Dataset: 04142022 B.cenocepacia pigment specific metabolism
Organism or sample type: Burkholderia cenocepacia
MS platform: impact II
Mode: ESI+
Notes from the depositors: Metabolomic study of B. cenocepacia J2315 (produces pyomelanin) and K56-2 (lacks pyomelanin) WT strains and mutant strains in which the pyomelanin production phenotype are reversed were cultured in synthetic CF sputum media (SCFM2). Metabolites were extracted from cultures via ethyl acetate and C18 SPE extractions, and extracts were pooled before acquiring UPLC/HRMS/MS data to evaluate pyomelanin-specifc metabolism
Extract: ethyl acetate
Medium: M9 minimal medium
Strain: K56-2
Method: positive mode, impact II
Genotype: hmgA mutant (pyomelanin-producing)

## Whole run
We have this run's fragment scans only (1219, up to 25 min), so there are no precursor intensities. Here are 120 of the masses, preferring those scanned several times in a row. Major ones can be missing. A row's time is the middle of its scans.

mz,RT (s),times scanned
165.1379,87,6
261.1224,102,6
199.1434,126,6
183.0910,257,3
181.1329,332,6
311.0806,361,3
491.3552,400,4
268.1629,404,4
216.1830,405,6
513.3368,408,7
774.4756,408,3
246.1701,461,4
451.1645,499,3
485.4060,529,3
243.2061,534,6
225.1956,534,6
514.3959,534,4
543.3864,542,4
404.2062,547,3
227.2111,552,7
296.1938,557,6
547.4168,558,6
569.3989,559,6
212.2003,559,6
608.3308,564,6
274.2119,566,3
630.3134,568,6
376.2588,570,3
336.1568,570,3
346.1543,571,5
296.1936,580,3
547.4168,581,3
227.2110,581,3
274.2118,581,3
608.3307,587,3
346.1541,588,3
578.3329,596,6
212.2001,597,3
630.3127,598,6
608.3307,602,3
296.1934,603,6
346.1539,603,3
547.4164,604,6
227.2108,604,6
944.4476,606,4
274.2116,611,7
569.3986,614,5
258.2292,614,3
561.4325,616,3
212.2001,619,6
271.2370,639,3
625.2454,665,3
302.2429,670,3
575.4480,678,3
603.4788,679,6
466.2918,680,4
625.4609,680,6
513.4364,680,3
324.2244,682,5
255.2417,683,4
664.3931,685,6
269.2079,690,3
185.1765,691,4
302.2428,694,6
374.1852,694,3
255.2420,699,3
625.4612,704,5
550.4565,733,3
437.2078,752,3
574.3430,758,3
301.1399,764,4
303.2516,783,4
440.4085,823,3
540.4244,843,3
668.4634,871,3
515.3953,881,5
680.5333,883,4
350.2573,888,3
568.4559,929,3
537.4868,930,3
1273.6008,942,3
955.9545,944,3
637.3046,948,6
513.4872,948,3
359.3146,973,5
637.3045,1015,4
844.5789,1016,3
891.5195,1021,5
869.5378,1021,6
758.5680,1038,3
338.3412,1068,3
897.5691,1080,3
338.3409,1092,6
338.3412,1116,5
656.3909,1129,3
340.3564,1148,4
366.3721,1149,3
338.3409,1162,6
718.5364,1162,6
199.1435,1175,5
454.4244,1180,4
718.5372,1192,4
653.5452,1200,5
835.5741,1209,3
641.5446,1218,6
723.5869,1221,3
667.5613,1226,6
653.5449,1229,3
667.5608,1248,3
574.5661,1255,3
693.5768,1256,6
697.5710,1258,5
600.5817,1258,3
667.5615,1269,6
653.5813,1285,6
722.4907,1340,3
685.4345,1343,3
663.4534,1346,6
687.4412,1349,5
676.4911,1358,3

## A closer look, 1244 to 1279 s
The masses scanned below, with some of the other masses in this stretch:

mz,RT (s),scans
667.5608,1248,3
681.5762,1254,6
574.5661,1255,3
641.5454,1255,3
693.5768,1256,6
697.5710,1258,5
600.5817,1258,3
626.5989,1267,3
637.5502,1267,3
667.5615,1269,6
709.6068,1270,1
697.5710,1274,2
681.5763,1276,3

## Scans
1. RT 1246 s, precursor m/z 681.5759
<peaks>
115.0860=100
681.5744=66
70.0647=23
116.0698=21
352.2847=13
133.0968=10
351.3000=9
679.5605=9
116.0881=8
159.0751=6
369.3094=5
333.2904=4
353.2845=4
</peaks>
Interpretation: [M+H]+ of C40H76N2O6; a weak lead is CCCCCCCCCCCCCC(CC(=O)NC(CCCN)C(=O)O)OC(=O)CC(O)CCCCCCCC1CC1CCCCCC or something close to it. Confidence 0.53. Class: Carboxylic acids and derivatives.
Peak assignments:
  m/z 70.0647 C4H8N+
  m/z 115.0860 C5H11N2O+
  m/z 116.0698 C5H10NO2+
  m/z 133.0968 C5H13N2O2+
  m/z 159.0751 C6H11N2O3+
  m/z 333.2904 C21H37N2O+
  m/z 351.3000 C21H39N2O2+
  m/z 352.2847 C21H38NO3+
  m/z 369.3094 C21H41N2O3+
  m/z 681.5744 C40H77N2O6+ precursor

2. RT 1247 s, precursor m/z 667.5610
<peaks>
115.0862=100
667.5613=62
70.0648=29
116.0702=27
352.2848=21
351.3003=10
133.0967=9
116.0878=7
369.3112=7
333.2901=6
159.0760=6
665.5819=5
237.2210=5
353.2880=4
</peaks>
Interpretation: Likely formula C39H74N2O6 ([M+H]+, ion C39H75N2O6+). Confidence 0.87.
Peak assignments:
  m/z 70.0648 C4H8N+
  m/z 115.0862 C5H11N2O+
  m/z 116.0702 C5H10NO2+
  m/z 133.0967 C5H13N2O2+
  m/z 159.0760 C6H11N2O3+
  m/z 237.2210 C16H29O+
  m/z 333.2901 C21H37N2O+
  m/z 351.3003 C21H39N2O2+
  m/z 352.2848 C21H38NO3+
  m/z 369.3112 C21H41N2O3+
  m/z 667.5613 C39H75N2O6+ precursor
Chance of each structure for C39H74N2O6 [M+H]+:
  CCCCCCC=CCCCCCCCC(O)CC(=O)OC(CCCCCCCCCCCCC)CC(=O)NC(CCCN)C(=O)O (in silico) (0.11)
  none of these (0.89)

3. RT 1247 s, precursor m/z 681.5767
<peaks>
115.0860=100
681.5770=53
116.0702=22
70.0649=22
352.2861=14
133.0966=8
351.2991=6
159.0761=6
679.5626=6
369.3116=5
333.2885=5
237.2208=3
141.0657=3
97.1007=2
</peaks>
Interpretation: [M+H]+ of C40H76N2O6; a weak lead is CCCCCCCCCCCCCC(CC(=O)NC(CCCN)C(=O)O)OC(=O)CC(O)CCCCCCCC1CC1CCCCCC or something close to it. Confidence 0.53.
Peak assignments:
  m/z 70.0649 C4H8N+
  m/z 115.0860 C5H11N2O+
  m/z 116.0702 C5H10NO2+
  m/z 133.0966 C5H13N2O2+
  m/z 159.0761 C6H11N2O3+
  m/z 333.2885 C21H37N2O+
  m/z 351.2991 C21H39N2O2+
  m/z 352.2861 C24H36N2+•
  m/z 369.3116 C21H41N2O3+
  m/z 681.5770 C40H77N2O6+ precursor

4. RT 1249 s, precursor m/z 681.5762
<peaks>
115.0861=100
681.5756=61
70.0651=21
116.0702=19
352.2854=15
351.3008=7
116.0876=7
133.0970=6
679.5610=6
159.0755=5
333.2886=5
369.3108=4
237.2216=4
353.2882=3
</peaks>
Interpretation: [M+H]+ of C40H76N2O6; a weak lead is CCCCCCCCCCCCCC(CC(=O)NC(CCCN)C(=O)O)OC(=O)CC(O)CCCCCCCC1CC1CCCCCC or something close to it. Confidence 0.53. Class: Carboxylic acids and derivatives.
Peak assignments:
  m/z 70.0651 C4H8N+
  m/z 115.0861 C5H11N2O+
  m/z 116.0702 C5H10NO2+
  m/z 133.0970 C5H13N2O2+
  m/z 159.0755 C6H11N2O3+
  m/z 333.2886 C21H37N2O+
  m/z 351.3008 C21H39N2O2+
  m/z 352.2854 C24H36N2+•
  m/z 369.3108 C21H41N2O3+
  m/z 681.5756 C40H77N2O6+ precursor

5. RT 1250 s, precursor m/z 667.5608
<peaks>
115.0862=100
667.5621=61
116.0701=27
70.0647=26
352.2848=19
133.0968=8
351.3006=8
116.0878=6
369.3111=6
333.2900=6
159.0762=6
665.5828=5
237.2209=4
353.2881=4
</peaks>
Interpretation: Likely formula C39H74N2O6 ([M+H]+, ion C39H75N2O6+). Confidence 0.88.
Peak assignments:
  m/z 70.0647 C4H8N+
  m/z 115.0862 C5H11N2O+
  m/z 116.0701 C5H10NO2+
  m/z 133.0968 C5H13N2O2+
  m/z 159.0762 C6H11N2O3+
  m/z 237.2209 C16H29O+
  m/z 333.2900 C21H37N2O+
  m/z 351.3006 C21H39N2O2+
  m/z 352.2848 C21H38NO3+
  m/z 369.3111 C21H41N2O3+
  m/z 667.5621 C39H75N2O6+ precursor
Chance of each structure for C39H74N2O6 [M+H]+:
  CCCCCCC=CCCCCCCCC(O)CC(=O)OC(CCCCCCCCCCCCC)CC(=O)NC(CCCN)C(=O)O (in silico) (0.11)
  none of these (0.89)

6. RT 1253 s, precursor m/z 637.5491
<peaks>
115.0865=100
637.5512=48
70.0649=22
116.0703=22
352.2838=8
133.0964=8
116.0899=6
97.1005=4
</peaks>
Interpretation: Likely formula C38H72N2O5 ([M+H]+, ion C38H73N2O5+). Confidence 0.94.
Peak assignments:
  m/z 70.0649 C4H8N+
  m/z 97.1005 C7H13+
  m/z 115.0865 C5H11N2O+
  m/z 116.0703 C5H10NO2+
  m/z 133.0964 C5H13N2O2+
  m/z 352.2838 C21H38NO3+
  m/z 637.5512 C38H73N2O5+ precursor
Chance of each structure for C38H72N2O5 [M+H]+:
  CCCCCCCCC=CCCCCCCCC(=O)OC(CCCCCCC)CCCCCCC(=O)NC(CCCN)C(=O)O (0.12)
  CCCCCCC=CCCCCCCCC(=O)OC(CCCCCCCC)CCCCCCCC(=O)NC(CCCN)C(=O)O (0.04)
  CCCCCCCCC=CCCCCCCCC(=O)OC(CCCCCCCCCCCC)CC(=O)NC(CCCN)C(=O)O (in silico) (0.04)
  CCCCCCCCC=CCCCCCCCCCC(=O)OC(CCCCCC)CCCCCC(=O)NC(CCCN)C(=O)O (0.03)
  none of these (0.77)

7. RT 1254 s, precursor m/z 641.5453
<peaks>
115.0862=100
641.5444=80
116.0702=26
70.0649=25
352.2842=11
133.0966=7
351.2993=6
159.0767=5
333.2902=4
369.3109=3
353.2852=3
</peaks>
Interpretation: Likely formula C37H72N2O6 ([M+H]+, ion C37H73N2O6+). Confidence 0.84.
Peak assignments:
  m/z 70.0649 C4H8N+
  m/z 115.0862 C5H11N2O+
  m/z 116.0702 C5H10NO2+
  m/z 133.0966 C5H13N2O2+
  m/z 159.0767 C6H11N2O3+
  m/z 333.2902 C21H37N2O+
  m/z 351.2993 C21H39N2O2+
  m/z 352.2842 C21H38NO3+
  m/z 641.5444 C37H73N2O6+ precursor

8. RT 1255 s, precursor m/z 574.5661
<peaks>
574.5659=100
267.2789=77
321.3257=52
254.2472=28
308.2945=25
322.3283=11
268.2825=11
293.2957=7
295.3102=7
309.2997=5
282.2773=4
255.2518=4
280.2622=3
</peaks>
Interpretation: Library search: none. Tentative formulas, best first: C37H72N3O+, score 0.21.

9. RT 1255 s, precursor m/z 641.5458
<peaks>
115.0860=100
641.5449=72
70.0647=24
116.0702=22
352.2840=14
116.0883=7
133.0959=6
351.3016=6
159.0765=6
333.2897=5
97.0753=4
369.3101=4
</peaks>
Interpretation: Likely formula C37H72N2O6 ([M+H]+, ion C37H73N2O6+). Confidence 0.84.
Peak assignments:
  m/z 70.0647 C4H8N+
  m/z 115.0860 C5H11N2O+
  m/z 116.0702 C5H10NO2+
  m/z 133.0959 C5H13N2O2+
  m/z 159.0765 C6H11N2O3+
  m/z 333.2897 C21H37N2O+
  m/z 352.2840 C21H38NO3+
  m/z 641.5449 C37H73N2O6+ precursor

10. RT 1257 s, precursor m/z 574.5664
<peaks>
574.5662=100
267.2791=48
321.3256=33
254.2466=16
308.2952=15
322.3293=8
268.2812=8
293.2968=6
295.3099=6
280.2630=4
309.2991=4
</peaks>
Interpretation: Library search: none. Tentative formulas, best first: C37H72N3O+, score 0.15.

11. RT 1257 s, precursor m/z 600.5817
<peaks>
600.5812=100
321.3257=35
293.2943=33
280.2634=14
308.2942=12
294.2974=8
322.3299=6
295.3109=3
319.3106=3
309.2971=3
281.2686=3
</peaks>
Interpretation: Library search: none. Tentative formulas, best first: C39H74N3O+, score 0.20.

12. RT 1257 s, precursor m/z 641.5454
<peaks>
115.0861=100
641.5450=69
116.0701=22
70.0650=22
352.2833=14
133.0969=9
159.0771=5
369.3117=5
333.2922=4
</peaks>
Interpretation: Likely formula C37H72N2O6 ([M+H]+, ion C37H73N2O6+). Confidence 0.84.
Peak assignments:
  m/z 70.0650 C4H8N+
  m/z 115.0861 C5H11N2O+
  m/z 116.0701 C5H10NO2+
  m/z 133.0969 C5H13N2O2+
  m/z 352.2833 C21H38NO3+
  m/z 369.3117 C21H41N2O3+
  m/z 641.5450 C37H73N2O6+ precursor

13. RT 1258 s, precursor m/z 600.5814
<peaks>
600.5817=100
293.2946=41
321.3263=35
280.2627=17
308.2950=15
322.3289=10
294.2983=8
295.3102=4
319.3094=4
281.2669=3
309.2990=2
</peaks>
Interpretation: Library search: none. Tentative formulas, best first: C39H74N3O+, score 0.28.

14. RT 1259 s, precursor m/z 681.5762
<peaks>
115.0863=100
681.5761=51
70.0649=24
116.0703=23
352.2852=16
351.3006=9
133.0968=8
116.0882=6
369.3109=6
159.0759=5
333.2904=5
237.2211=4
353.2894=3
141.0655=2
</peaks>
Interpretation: [M+H]+ of C40H76N2O6; a weak lead is CCCCCCCCCCCCCC(CC(=O)NC(CCCN)C(=O)O)OC(=O)CC(O)CCCCCCCC1CC1CCCCCC or something close to it. Confidence 0.53.
Peak assignments:
  m/z 70.0649 C4H8N+
  m/z 115.0863 C5H11N2O+
  m/z 116.0703 C5H10NO2+
  m/z 133.0968 C5H13N2O2+
  m/z 159.0759 C6H11N2O3+
  m/z 237.2211 C16H29O+
  m/z 333.2904 C21H37N2O+
  m/z 351.3006 C21H39N2O2+
  m/z 352.2852 C21H38NO3+
  m/z 369.3109 C21H41N2O3+
  m/z 681.5761 C40H77N2O6+ precursor

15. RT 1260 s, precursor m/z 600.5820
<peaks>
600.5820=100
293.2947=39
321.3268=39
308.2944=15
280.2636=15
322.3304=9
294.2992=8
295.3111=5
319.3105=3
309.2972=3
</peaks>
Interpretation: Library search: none. Tentative formulas, best first: C39H74N3O+, score 0.13.

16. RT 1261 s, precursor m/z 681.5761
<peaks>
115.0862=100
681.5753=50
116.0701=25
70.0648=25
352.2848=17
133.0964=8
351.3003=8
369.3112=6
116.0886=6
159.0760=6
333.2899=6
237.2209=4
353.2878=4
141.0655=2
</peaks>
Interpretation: [M+H]+ of C40H76N2O6; a weak lead is CCCCCCCCCCCCCC(CC(=O)NC(CCCN)C(=O)O)OC(=O)CC(O)CCCCCCCC1CC1CCCCCC or something close to it. Confidence 0.53. Class: Carboxylic acids and derivatives.
Peak assignments:
  m/z 70.0648 C4H8N+
  m/z 115.0862 C5H11N2O+
  m/z 116.0701 C5H10NO2+
  m/z 133.0964 C5H13N2O2+
  m/z 159.0760 C6H11N2O3+
  m/z 237.2209 C16H29O+
  m/z 333.2899 C21H37N2O+
  m/z 351.3003 C21H39N2O2+
  m/z 352.2848 C21H38NO3+
  m/z 369.3112 C21H41N2O3+
  m/z 681.5753 C40H77N2O6+ precursor

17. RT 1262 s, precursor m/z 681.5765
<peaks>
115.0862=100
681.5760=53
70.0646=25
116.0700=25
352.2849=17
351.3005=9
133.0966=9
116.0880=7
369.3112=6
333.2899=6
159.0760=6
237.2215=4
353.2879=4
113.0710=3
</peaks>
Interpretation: [M+H]+ of C40H76N2O6; a weak lead is CCCCCCCCCCCCCC(CC(=O)NC(CCCN)C(=O)O)OC(=O)CC(O)CCCCCCCC1CC1CCCCCC or something close to it. Confidence 0.53.
Peak assignments:
  m/z 70.0646 C4H8N+
  m/z 115.0862 C5H11N2O+
  m/z 116.0700 C5H10NO2+
  m/z 133.0966 C5H13N2O2+
  m/z 159.0760 C6H11N2O3+
  m/z 237.2215 C16H29O+
  m/z 333.2899 C21H37N2O+
  m/z 351.3005 C21H39N2O2+
  m/z 352.2849 C21H38NO3+
  m/z 369.3112 C21H41N2O3+
  m/z 681.5760 C40H77N2O6+ precursor

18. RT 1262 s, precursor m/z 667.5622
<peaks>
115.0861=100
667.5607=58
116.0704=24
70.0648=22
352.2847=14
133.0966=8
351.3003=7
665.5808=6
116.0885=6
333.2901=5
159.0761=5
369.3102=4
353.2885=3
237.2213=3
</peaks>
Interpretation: Likely formula C39H74N2O6 ([M+H]+, ion C39H75N2O6+). Confidence 0.88.
Peak assignments:
  m/z 70.0648 C4H8N+
  m/z 115.0861 C5H11N2O+
  m/z 116.0704 C5H10NO2+
  m/z 133.0966 C5H13N2O2+
  m/z 159.0761 C6H11N2O3+
  m/z 333.2901 C21H37N2O+
  m/z 351.3003 C21H39N2O2+
  m/z 352.2847 C21H38NO3+
  m/z 667.5607 C39H75N2O6+ precursor
Chance of each structure for C39H74N2O6 [M+H]+:
  CCCCCCC=CCCCCCCCC(O)CC(=O)OC(CCCCCCCCCCCCC)CC(=O)NC(CCCN)C(=O)O (in silico) (0.11)
  none of these (0.89)

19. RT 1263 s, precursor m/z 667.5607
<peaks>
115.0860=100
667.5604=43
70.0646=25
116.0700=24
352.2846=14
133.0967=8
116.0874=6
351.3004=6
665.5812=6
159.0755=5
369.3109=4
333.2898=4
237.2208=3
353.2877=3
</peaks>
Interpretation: Likely formula C39H74N2O6 ([M+H]+, ion C39H75N2O6+). Confidence 0.88. Class: Carboxylic acids and derivatives.
Peak assignments:
  m/z 70.0646 C4H8N+
  m/z 115.0860 C5H11N2O+
  m/z 116.0700 C5H10NO2+
  m/z 133.0967 C5H13N2O2+
  m/z 159.0755 C6H11N2O3+
  m/z 333.2898 C21H37N2O+
  m/z 351.3004 C21H39N2O2+
  m/z 352.2846 C21H38NO3+
  m/z 369.3109 C21H41N2O3+
  m/z 667.5604 C39H75N2O6+ precursor
Chance of each structure for C39H74N2O6 [M+H]+:
  CCCCCCC=CCCCCCCCC(O)CC(=O)OC(CCCCCCCCCCCCC)CC(=O)NC(CCCN)C(=O)O (in silico) (0.11)
  none of these (0.89)

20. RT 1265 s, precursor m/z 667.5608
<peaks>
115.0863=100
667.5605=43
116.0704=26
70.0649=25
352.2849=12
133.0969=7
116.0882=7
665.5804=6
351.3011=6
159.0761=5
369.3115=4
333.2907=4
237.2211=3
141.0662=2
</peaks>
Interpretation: Likely formula C39H74N2O6 ([M+H]+, ion C39H75N2O6+). Confidence 0.88.
Peak assignments:
  m/z 70.0649 C4H8N+
  m/z 115.0863 C5H11N2O+
  m/z 116.0704 C5H10NO2+
  m/z 133.0969 C5H13N2O2+
  m/z 159.0761 C6H11N2O3+
  m/z 351.3011 C21H39N2O2+
  m/z 352.2849 C21H38NO3+
  m/z 369.3115 C21H41N2O3+
  m/z 667.5605 C39H75N2O6+ precursor
Chance of each structure for C39H74N2O6 [M+H]+:
  CCCCCCC=CCCCCCCCC(O)CC(=O)OC(CCCCCCCCCCCCC)CC(=O)NC(CCCN)C(=O)O (in silico) (0.11)
  none of these (0.89)

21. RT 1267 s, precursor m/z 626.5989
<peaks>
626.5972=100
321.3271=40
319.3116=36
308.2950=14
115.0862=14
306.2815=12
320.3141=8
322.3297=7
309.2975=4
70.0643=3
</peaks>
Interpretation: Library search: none. No formula scored well. Small ions: 115.0862 C5H11N2O+, 70.0643 C4H8N+.

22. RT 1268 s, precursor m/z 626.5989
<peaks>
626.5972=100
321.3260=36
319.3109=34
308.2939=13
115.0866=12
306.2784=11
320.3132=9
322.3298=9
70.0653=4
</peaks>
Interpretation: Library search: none. Tentative formulas, best first: C41H76N3O+, score 0.17. Small ions: 115.0866 C5H11N2O+, 70.0653 C4H8N+.

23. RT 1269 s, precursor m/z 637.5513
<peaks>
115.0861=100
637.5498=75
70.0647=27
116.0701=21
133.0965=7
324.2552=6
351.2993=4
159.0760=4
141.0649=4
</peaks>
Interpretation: Likely formula C38H72N2O5 ([M+H]+, ion C38H73N2O5+). Confidence 0.95.
Peak assignments:
  m/z 70.0647 C4H8N+
  m/z 115.0861 C5H11N2O+
  m/z 116.0701 C5H10NO2+
  m/z 133.0965 C5H13N2O2+
  m/z 159.0760 C6H11N2O3+
  m/z 351.2993 C21H39N2O2+
  m/z 637.5498 C38H73N2O5+ precursor
Chance of each structure for C38H72N2O5 [M+H]+:
  CCCCCCCCC=CCCCCCCCC(=O)OC(CCCCCCC)CCCCCCC(=O)NC(CCCN)C(=O)O (0.12)
  CCCCCCC=CCCCCCCCC(=O)OC(CCCCCCCC)CCCCCCCC(=O)NC(CCCN)C(=O)O (0.04)
  CCCCCCCCC=CCCCCCCCC(=O)OC(CCCCCCCCCCCC)CC(=O)NC(CCCN)C(=O)O (in silico) (0.04)
  CCCCCCCCC=CCCCCCCCCCC(=O)OC(CCCCCC)CCCCCC(=O)NC(CCCN)C(=O)O (0.03)
  none of these (0.77)

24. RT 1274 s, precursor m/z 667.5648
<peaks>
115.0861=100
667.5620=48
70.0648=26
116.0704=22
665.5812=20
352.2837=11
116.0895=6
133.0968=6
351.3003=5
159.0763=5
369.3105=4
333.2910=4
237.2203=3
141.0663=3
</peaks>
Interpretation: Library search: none. No formula scored well. Small ions: 133.0968 C5H13N2O2+, 116.0704 C5H10NO2+, 115.0861 C5H11N2O+, 70.0648 C4H8N+. Commonly read as 70.0648 (proline immonium), though other structures fit.

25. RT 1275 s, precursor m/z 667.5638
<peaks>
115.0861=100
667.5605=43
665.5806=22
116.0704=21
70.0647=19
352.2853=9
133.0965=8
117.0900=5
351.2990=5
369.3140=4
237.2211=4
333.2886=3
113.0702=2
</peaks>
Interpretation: Likely formula C39H74N2O6 ([M+H]+, ion C39H75N2O6+). Confidence 0.86. Class: Carboxylic acids and derivatives.
Peak assignments:
  m/z 70.0647 C4H8N+
  m/z 115.0861 C5H11N2O+
  m/z 116.0704 C5H10NO2+
  m/z 133.0965 C5H13N2O2+
  m/z 351.2990 C21H39N2O2+
  m/z 352.2853 C21H38NO3+
  m/z 667.5605 C39H75N2O6+ precursor
Chance of each structure for C39H74N2O6 [M+H]+:
  CCCCCCC=CCCCCCCCC(O)CC(=O)OC(CCCCCCCCCCCCC)CC(=O)NC(CCCN)C(=O)O (in silico) (0.11)
  none of these (0.89)

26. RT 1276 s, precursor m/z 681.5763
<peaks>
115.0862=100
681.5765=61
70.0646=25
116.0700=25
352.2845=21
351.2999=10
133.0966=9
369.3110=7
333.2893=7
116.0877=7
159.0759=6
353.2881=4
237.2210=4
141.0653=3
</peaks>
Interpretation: [M+H]+ of C40H76N2O6; a weak lead is CCCCCCCCCCCCCC(CC(=O)NC(CCCN)C(=O)O)OC(=O)CC(O)CCCCCCCC1CC1CCCCCC or something close to it. Confidence 0.53.
Peak assignments:
  m/z 70.0646 C4H8N+
  m/z 115.0862 C5H11N2O+
  m/z 116.0700 C5H10NO2+
  m/z 133.0966 C5H13N2O2+
  m/z 159.0759 C6H11N2O3+
  m/z 237.2210 C16H29O+
  m/z 333.2893 C21H37N2O+
  m/z 351.2999 C21H39N2O2+
  m/z 352.2845 C21H38NO3+
  m/z 369.3110 C21H41N2O3+
  m/z 681.5765 C40H77N2O6+ precursor

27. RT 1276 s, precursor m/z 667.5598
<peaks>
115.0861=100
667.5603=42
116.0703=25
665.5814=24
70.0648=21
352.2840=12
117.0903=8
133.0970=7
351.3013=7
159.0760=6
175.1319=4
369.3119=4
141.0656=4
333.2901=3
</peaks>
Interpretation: Likely formula C39H74N2O6 ([M+H]+, ion C39H75N2O6+). Confidence 0.86.
Peak assignments:
  m/z 70.0648 C4H8N+
  m/z 115.0861 C5H11N2O+
  m/z 116.0703 C5H10NO2+
  m/z 133.0970 C5H13N2O2+
  m/z 159.0760 C6H11N2O3+
  m/z 351.3013 C21H39N2O2+
  m/z 352.2840 C21H38NO3+
  m/z 667.5603 C39H75N2O6+ precursor
Chance of each structure for C39H74N2O6 [M+H]+:
  CCCCCCC=CCCCCCCCC(O)CC(=O)OC(CCCCCCCCCCCCC)CC(=O)NC(CCCN)C(=O)O (in silico) (0.11)
  none of these (0.89)

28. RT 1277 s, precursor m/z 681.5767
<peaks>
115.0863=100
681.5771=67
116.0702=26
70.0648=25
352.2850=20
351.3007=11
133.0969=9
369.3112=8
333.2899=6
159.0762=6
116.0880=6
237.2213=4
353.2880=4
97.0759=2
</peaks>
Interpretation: [M+H]+ of C40H76N2O6; a weak lead is CCCCCCCCCCCCCC(CC(=O)NC(CCCN)C(=O)O)OC(=O)CC(O)CCCCCCCC1CC1CCCCCC or something close to it. Confidence 0.53.
Peak assignments:
  m/z 70.0648 C4H8N+
  m/z 115.0863 C5H11N2O+
  m/z 116.0702 C5H10NO2+
  m/z 133.0969 C5H13N2O2+
  m/z 159.0762 C6H11N2O3+
  m/z 237.2213 C16H29O+
  m/z 333.2899 C21H37N2O+
  m/z 351.3007 C21H39N2O2+
  m/z 352.2850 C21H38NO3+
  m/z 369.3112 C21H41N2O3+
  m/z 681.5771 C40H77N2O6+ precursor

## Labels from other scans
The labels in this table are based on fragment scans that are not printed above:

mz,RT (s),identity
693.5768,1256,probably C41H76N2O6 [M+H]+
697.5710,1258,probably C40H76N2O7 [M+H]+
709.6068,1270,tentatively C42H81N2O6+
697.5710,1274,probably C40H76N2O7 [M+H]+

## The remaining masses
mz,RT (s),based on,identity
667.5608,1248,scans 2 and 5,probably C39H74N2O6 [M+H]+
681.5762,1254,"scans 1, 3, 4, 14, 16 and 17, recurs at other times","tentatively CCCCCCCCCCCCCC(CC(=O)NC(CCCN)C(=O)O)OC(=O)CC(O)CCCCCCCC1CC1CCCCCC or an isomer, C40H76N2O6 [M+H]+ (perhaps background, or a peak's tail)"
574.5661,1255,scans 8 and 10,unknown
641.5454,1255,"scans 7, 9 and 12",probably C37H72N2O6 [M+H]+
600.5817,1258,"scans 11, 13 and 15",unknown
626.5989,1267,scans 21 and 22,unknown
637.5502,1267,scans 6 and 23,probably C38H72N2O5 [M+H]+
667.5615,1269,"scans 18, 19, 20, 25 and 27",probably C39H74N2O6 [M+H]+
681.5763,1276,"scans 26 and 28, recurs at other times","tentatively CCCCCCCCCCCCCC(CC(=O)NC(CCCN)C(=O)O)OC(=O)CC(O)CCCCCCCC1CC1CCCCCC or an isomer, C40H76N2O6 [M+H]+ (perhaps background, or a peak's tail)"